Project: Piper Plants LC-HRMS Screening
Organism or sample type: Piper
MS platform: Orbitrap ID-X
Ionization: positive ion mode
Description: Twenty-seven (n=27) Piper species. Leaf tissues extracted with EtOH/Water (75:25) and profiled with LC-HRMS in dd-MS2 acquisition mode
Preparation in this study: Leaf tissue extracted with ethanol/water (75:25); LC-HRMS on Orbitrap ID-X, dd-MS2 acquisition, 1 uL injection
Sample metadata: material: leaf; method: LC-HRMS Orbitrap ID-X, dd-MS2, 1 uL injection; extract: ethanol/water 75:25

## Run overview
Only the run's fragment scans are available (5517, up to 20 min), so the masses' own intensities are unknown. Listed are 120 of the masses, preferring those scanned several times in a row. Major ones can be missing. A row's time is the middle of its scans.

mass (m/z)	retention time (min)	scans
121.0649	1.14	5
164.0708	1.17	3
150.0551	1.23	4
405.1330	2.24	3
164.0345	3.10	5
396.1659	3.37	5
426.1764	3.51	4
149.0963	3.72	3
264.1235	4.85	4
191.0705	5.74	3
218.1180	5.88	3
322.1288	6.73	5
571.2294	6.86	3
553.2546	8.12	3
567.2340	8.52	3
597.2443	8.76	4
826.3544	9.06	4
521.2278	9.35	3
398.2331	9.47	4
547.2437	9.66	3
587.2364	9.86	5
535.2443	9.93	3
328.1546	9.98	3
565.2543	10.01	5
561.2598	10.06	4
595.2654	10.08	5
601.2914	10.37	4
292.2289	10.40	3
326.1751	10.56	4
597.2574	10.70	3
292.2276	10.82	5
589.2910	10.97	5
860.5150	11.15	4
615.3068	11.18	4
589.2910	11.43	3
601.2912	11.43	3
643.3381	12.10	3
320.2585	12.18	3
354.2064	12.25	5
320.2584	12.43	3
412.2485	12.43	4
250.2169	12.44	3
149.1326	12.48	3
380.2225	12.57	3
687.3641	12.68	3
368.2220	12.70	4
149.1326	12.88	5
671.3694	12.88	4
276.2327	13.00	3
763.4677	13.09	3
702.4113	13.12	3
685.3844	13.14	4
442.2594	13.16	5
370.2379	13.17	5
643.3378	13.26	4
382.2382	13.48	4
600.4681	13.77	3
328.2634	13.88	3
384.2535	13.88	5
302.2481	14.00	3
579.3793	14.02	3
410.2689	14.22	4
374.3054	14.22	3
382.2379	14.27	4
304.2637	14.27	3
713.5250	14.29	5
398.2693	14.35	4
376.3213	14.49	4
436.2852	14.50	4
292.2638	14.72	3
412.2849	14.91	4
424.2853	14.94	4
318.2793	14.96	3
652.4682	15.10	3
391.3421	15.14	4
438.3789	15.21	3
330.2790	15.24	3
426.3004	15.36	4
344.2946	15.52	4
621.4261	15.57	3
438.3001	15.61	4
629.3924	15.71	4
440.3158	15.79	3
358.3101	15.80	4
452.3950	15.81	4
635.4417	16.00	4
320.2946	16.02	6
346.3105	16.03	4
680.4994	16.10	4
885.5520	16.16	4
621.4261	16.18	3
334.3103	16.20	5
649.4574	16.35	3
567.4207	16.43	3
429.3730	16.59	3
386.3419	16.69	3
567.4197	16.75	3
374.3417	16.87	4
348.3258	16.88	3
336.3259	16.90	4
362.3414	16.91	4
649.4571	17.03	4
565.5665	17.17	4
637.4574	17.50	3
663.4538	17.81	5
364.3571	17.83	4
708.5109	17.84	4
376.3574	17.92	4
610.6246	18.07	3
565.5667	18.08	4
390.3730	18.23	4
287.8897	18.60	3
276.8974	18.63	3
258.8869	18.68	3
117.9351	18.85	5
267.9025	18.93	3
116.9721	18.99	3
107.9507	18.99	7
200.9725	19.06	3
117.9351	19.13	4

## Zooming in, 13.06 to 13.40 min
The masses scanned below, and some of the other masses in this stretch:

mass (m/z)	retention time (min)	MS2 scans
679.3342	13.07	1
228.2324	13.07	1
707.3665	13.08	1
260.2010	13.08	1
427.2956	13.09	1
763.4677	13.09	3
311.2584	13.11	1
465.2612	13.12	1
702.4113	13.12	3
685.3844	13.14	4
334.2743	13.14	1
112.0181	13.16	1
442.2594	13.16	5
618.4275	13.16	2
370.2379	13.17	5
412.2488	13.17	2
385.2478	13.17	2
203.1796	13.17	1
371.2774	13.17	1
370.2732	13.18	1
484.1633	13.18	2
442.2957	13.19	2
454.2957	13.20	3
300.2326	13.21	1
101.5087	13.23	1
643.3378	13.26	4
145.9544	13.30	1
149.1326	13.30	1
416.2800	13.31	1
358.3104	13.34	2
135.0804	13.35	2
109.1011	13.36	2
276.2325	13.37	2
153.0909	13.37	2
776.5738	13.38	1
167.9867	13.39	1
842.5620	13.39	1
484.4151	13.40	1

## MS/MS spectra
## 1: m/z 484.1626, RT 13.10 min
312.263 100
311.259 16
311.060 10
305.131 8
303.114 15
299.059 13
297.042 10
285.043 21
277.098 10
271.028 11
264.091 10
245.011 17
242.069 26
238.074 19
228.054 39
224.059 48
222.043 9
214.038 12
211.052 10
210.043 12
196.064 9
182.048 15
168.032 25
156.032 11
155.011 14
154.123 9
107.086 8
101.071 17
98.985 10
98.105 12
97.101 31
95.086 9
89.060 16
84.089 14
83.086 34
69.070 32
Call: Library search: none. Formula: undetermined. By mass alone: 154.123 C9H16NO+, 107.086 C8H11+, 101.071 C4H9N2O+, 97.101 C7H13+, 95.086 C7H11+, 89.060 C4H9O2+, 83.086 C6H11+, 69.070 C5H9+.

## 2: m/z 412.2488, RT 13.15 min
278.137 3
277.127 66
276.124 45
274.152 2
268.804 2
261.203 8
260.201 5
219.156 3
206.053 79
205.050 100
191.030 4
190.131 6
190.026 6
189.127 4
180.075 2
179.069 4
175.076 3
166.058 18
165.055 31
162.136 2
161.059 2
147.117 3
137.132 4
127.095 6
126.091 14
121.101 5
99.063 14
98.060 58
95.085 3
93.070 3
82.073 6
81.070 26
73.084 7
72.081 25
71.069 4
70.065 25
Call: Likely formula C25H33NO4 ([M+H]+, ion C25H34NO4+). A better scan would help confirm this.
Annotated peaks: 70.065: C4H8N+; 72.081: C4H10N+; 81.070: C6H9+; 98.060: C5H8NO+; 121.101: C9H13+; 126.091: C7H12NO+; 137.132: C10H17+; 165.055: C9H9O3+; 205.050: C11H9O4+; 260.201: C17H26NO+ (loss of C8H8O3); 276.124: C15H18NO4+ (loss of C10H16)

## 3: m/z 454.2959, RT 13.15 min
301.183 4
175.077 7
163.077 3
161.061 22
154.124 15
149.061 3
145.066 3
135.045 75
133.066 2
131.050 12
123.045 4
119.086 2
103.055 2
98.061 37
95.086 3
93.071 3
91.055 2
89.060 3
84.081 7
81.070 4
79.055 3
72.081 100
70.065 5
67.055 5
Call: Likely formula C28H39NO4 ([M+H]+, ion C28H40NO4+). Likely class: Benzodioxoles.
Annotated peaks: 67.055: C5H7+; 70.065: C4H8N+; 72.081: C4H10N+; 84.081: C5H10N+; 98.061: C5H8NO+; 131.050: C9H7O+; 135.045: C8H7O2+

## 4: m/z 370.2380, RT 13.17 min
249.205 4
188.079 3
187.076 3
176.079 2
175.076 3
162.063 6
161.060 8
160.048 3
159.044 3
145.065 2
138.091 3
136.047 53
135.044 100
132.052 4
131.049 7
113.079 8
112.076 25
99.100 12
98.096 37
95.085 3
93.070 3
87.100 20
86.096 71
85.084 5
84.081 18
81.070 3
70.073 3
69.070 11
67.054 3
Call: Likely formula C23H31NO3 ([M+H]+, ion C23H32NO3+). Likely class: Benzodioxoles.
Chance of each structure for C23H31NO3 [M+H]+: O=C(C=CCCCCCCC=Cc1ccc2c(c1)OCO2)N1CCCCC1: 0.47; other: 0.53
Annotated peaks: 69.070: C5H9+; 84.081: C5H10N+; 86.096: C5H12N+; 98.096: C6H12N+; 112.076: C6H10NO+; 131.049: C9H7O+; 135.044: C8H7O2+; 161.060: C10H9O2+

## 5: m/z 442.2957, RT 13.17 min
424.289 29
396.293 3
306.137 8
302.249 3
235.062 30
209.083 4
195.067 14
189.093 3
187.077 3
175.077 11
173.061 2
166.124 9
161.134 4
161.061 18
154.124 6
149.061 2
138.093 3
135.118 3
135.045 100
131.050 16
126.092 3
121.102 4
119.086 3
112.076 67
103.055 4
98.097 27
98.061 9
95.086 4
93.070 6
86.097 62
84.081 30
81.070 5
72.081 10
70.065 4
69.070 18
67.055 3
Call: Tentative composition C27H40NO4+.
Annotated peaks: 69.070: C5H9+; 70.065: C4H8N+; 72.081: C4H10N+; 81.070: C6H9+; 84.081: C5H10N+; 86.097: C5H12N+; 93.070: C7H9+; 98.061: C5H8NO+; 98.097: C6H12N+; 112.076: C6H10NO+; 121.102: C9H13+; 195.067: C13H9NO+•

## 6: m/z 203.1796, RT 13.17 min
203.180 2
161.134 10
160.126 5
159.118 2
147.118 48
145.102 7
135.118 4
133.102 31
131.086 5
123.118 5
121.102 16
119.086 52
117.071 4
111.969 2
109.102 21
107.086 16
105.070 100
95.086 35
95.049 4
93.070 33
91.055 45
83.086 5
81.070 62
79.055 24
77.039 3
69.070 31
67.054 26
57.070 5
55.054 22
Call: Ion formula C15H23+; adduct and structure open.
Annotated peaks: 55.054: C4H7+ (loss of C11H16); 57.070: C4H9+ (loss of C11H14); 67.054: C5H7+ (loss of C10H16); 69.070: C5H9+ (loss of C10H14); 79.055: C6H7+ (loss of C9H16); 81.070: C6H9+ (loss of C9H14); 83.086: C6H11+ (loss of C9H12); 91.055: C7H7+ (loss of C8H16); 93.070: C7H9+ (loss of C8H14); 95.086: C7H11+ (loss of C8H12); 105.070: C8H9+ (loss of C7H14); 107.086: C8H11+ (loss of C7H12); 109.102: C8H13+ (loss of C7H10); 119.086: C9H11+ (loss of C6H12); 121.102: C9H13+ (loss of C6H10); 131.086: C10H11+ (loss of C5H12); 133.102: C10H13+ (loss of C5H10); 145.102: C11H13+ (loss of C4H10); 203.180: precursor

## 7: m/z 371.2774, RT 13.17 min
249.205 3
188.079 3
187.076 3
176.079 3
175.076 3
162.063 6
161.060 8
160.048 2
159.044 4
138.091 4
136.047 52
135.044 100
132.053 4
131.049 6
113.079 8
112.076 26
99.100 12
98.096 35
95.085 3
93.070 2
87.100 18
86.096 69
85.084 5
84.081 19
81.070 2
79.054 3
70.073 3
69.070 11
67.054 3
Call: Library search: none. Formula: undetermined. By mass alone: 112.076 C6H10NO+, 98.096 C6H12N+, 86.096 C5H12N+, 84.081 C5H10N+, 69.070 C5H9+.

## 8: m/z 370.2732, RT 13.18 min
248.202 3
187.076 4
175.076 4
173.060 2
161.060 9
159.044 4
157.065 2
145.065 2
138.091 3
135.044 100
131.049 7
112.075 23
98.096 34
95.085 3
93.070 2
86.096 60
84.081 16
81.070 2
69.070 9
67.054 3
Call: Tentative composition C22H37NNaO2+. Another ion of the same compound would help confirm this.
Annotated peaks: 69.070: C5H9+; 84.081: C5H10N+; 86.096: C5H12N+; 98.096: C6H12N+; 112.075: C6H10NO+; 131.049: C9H7O+; 135.044: C8H7O2+; 161.060: C10H9O2+

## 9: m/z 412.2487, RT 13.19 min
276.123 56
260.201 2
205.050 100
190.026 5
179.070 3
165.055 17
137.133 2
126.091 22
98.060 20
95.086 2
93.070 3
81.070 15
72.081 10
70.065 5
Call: Likely formula C25H33NO4 ([M+H]+, ion C25H34NO4+).
Annotated peaks: 70.065: C4H8N+; 72.081: C4H10N+; 81.070: C6H9+; 98.060: C5H8NO+; 126.091: C7H12NO+; 165.055: C9H9O3+; 205.050: C11H9O4+; 276.123: C15H18NO4+ (loss of C10H16)

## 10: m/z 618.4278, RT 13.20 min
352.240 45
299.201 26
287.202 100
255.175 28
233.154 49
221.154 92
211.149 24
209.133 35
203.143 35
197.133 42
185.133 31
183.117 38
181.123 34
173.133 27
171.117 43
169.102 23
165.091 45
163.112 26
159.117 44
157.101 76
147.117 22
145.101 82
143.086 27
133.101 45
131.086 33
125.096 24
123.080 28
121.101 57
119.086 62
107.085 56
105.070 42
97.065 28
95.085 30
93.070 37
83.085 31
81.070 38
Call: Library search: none. Candidate ion formulas, none certain: C36H61NO5P+ 0.11. By mass alone: 173.133 C13H17+, 171.117 C13H15+, 165.091 C10H13O2+, 163.112 C11H15O+, 159.117 C12H15+, 157.101 C12H13+, 147.117 C11H15+, 145.101 C11H13+, 143.086 C11H11+, 133.101 C10H13+, 131.086 C10H11+, 125.096 C8H13O+, 123.080 C8H11O+, 121.101 C9H13+, 119.086 C9H11+, 107.085 C8H11+, 105.070 C8H9+, 97.065 C6H9O+, 95.085 C7H11+, 93.070 C7H9+, 83.085 C6H11+, 81.070 C6H9+.

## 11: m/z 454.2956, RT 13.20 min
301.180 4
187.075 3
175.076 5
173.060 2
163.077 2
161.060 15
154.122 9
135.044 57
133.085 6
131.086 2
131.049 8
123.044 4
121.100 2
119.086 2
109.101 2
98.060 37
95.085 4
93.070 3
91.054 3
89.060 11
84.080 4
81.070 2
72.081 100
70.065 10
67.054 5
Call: Likely formula C28H39NO4 ([M+H]+, ion C28H40NO4+). Likely class: Benzodioxoles.
Annotated peaks: 67.054: C5H7+; 70.065: C4H8N+; 72.081: C4H10N+; 84.080: C5H10N+; 98.060: C5H8NO+; 131.049: C9H7O+; 135.044: C8H7O2+; 154.122: C9H16NO+; 161.060: C10H9O2+

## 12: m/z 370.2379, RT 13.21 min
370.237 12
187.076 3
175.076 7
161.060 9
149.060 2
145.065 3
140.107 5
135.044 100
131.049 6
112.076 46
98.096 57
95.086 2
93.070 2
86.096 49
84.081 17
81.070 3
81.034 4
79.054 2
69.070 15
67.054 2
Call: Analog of Piperolein B (O=C(CCCCCCC=Cc1ccc2c(c1)OCO2)N1CCCCC1); mass difference +26.0157, +C2H2. Ion C23H32NO3+, neutral C23H31NO3. Most simply C2H2 more (two carbons and a double bond), position undetermined. The link is tentative.
Annotated peaks: 67.054: C5H7+; 69.070: C5H9+; 79.054: C6H7+; 84.081: C5H10N+; 86.096: C5H12N+; 93.070: C7H9+; 95.086: C7H11+; 98.096: C6H12N+; 112.076: C6H10NO+; 131.049: C9H7O+; 135.044: C8H7O2+; 140.107: C8H14NO+; 145.065: C10H9O+; 149.060: C9H9O2+; 161.060: C10H9O2+; 175.076: C11H11O2+ (loss of C12H21NO); 187.076: C12H11O2+ (loss of C11H21NO); 370.237: precursor

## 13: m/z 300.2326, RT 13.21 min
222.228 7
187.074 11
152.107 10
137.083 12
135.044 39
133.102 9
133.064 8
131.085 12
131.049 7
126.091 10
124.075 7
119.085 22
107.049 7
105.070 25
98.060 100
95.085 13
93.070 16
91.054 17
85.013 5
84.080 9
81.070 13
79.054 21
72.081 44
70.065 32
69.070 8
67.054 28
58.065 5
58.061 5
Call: Likely formula C20H29NO ([M+H]+, ion C20H30NO+).
Annotated peaks: 58.065: C3H8N+; 67.054: C5H7+; 69.070: C5H9+; 70.065: C4H8N+; 72.081: C4H10N+; 79.054: C6H7+; 81.070: C6H9+; 84.080: C5H10N+; 91.054: C7H7+; 93.070: C7H9+; 95.085: C7H11+; 98.060: C5H8NO+; 105.070: C8H9+ (loss of C12H21NO); 107.049: C7H7O+ (loss of C13H23N); 119.085: C9H11+ (loss of C11H19NO); 124.075: C7H10NO+ (loss of C13H20); 126.091: C7H12NO+ (loss of C13H18); 131.049: C9H7O+ (loss of C11H23N); 131.085: C10H11+ (loss of C10H19NO); 133.064: C9H9O+ (loss of C11H21N); 133.102: C10H13+ (loss of C10H17NO); 137.083: C8H11NO+•; 152.107: C9H14NO+ (loss of C11H16)

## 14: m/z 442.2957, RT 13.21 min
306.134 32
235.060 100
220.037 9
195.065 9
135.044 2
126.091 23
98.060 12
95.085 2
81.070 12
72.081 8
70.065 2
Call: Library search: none. Formula: undetermined. By mass alone: 126.091 C7H12NO+, 98.060 C5H8NO+, 81.070 C6H9+, 72.081 C4H10N+.

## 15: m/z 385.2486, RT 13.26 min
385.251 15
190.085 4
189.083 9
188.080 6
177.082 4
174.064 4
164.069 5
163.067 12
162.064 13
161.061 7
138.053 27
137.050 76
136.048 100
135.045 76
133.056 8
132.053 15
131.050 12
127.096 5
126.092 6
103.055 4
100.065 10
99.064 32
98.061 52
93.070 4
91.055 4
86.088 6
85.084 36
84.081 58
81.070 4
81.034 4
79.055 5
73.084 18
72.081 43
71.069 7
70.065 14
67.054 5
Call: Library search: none. Formula: undetermined. By mass alone: 98.061 C5H8NO+, 84.081 C5H10N+, 79.055 C6H7+, 72.081 C4H10N+, 70.065 C4H8N+, 67.054 C5H7+.

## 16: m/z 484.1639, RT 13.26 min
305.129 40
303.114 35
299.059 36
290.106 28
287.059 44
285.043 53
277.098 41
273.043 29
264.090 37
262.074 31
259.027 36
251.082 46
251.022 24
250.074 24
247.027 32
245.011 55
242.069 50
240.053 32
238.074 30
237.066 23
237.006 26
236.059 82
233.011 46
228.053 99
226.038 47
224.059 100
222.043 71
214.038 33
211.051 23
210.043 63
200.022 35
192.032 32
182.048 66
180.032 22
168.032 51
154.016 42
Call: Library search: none. Candidate ion formulas, none certain: C22H30NO9S+ 0.74. Under C22H30NO9S+: assigned product ions: 299.059 C13H15O6S+, 290.106 C12H20NO5S+, 287.059 C12H15O6S+, 285.043 C12H13O6S+, 273.043 C11H13O6S+, 264.090 C10H18NO5S+, 262.074 C10H16NO5S+, 259.027 C10H11O6S+, 251.022 C8H11O7S+, 250.074 C9H16NO5S+, 247.027 C9H11O6S+, 245.011 C9H9O6S+, 242.069 C7H16NO6S+, 240.053 C7H14NO6S+, 238.074 C8H16NO5S+, 237.006 C7H9O7S+, 236.059 C8H14NO5S+, 233.011 C8H9O6S+, 228.053 C6H14NO6S+, 226.038 C6H12NO6S+, 224.059 C7H14NO5S+, 222.043 C7H12NO5S+, 214.038 C5H12NO6S+, 210.043 C6H12NO5S+, 200.022 C4H10NO6S+, 192.032 C6H10NO4S+, 182.048 C5H12NO4S+, 180.032 C5H10NO4S+, 168.032 C4H10NO4S+, 154.016 C3H8NO4S+.

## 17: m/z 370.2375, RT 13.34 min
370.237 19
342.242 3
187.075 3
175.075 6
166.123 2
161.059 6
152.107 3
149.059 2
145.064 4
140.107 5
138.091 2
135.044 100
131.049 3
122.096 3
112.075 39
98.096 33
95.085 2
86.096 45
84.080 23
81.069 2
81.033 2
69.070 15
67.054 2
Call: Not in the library, but it fragments like Piperolein B (O=C(CCCCCCC=Cc1ccc2c(c1)OCO2)N1CCCCC1) offset by +26.0157 = +C2H2. So [M+H]+ of C23H31NO3. Likely change: C2H2 more (two carbons and a double bond). The scaffold is a hypothesis.
Annotated peaks: 67.054: C5H7+; 69.070: C5H9+; 84.080: C5H10N+; 86.096: C5H12N+; 95.085: C7H11+; 98.096: C6H12N+; 112.075: C6H10NO+; 131.049: C9H7O+; 135.044: C8H7O2+; 138.091: C8H12NO+; 140.107: C8H14NO+; 145.064: C10H9O+; 149.059: C9H9O2+; 161.059: C10H9O2+; 166.123: C10H16NO+; 175.075: C11H11O2+ (loss of C12H21NO); 187.075: C12H11O2+ (loss of C11H21NO); 370.237: precursor

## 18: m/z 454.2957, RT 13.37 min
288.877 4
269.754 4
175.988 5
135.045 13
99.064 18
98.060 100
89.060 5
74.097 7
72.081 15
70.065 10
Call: Tentative composition C28H40NO4+.
Chance of each structure for C28H39NO4 [M+H]+: CC(C)C1=CC23CCC4C(C)(C(=O)N5CCCC5)CCCC4(C)C2CC1C1C(=O)OC(=O)C13: 0.09; CC(=O)C1=CCC2C3CC=C4CC(OC(=O)CCN5C=COCC5)CCC4(C)C3CCC12C (in silico): 0.05; other: 0.86
Annotated peaks: 70.065: C4H8N+; 72.081: C4H10N+; 74.097: C4H12N+; 98.060: C5H8NO+

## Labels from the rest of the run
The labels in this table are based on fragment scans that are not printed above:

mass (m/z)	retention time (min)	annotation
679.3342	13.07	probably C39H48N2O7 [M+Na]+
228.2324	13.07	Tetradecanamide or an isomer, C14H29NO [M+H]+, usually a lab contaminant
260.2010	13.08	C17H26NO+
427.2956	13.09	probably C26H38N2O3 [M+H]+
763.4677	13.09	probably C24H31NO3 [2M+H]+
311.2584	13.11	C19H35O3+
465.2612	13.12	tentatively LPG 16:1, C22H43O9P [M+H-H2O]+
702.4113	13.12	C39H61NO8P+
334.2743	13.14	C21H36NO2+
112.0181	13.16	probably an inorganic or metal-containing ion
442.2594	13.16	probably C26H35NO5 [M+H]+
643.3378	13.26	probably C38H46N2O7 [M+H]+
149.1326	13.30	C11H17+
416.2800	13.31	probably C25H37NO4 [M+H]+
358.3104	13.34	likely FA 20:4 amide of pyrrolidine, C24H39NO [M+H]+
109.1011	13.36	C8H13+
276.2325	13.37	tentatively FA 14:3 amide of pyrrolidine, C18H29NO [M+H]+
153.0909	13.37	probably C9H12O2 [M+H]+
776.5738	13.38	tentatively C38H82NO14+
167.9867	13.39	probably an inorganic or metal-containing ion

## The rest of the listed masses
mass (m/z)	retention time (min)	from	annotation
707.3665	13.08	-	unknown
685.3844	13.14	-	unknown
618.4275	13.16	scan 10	unknown
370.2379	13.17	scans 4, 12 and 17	probably C23H31NO3 [M+H]+
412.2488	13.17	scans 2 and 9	probably C25H33NO4 [M+H]+
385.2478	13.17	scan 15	unknown
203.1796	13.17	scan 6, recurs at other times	C15H23+ (perhaps background, or a peak's tail)
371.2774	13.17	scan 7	unknown
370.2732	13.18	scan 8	tentatively C22H37NNaO2+
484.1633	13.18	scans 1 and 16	unknown
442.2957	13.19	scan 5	tentatively C27H40NO4+
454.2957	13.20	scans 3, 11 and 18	probably C28H39NO4 [M+H]+
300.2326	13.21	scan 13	probably C20H29NO [M+H]+
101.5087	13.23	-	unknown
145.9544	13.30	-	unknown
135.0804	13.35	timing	probably [M+H-H2O]+ of the molecule that gives 153.0909 (C9H12O2)
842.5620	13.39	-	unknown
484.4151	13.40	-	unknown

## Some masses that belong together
- At 13.37 min, 2 masses probably come from one molecule, C9H12O2: 153.0909 [M+H]+ and 135.0804 [M+H-H2O]+.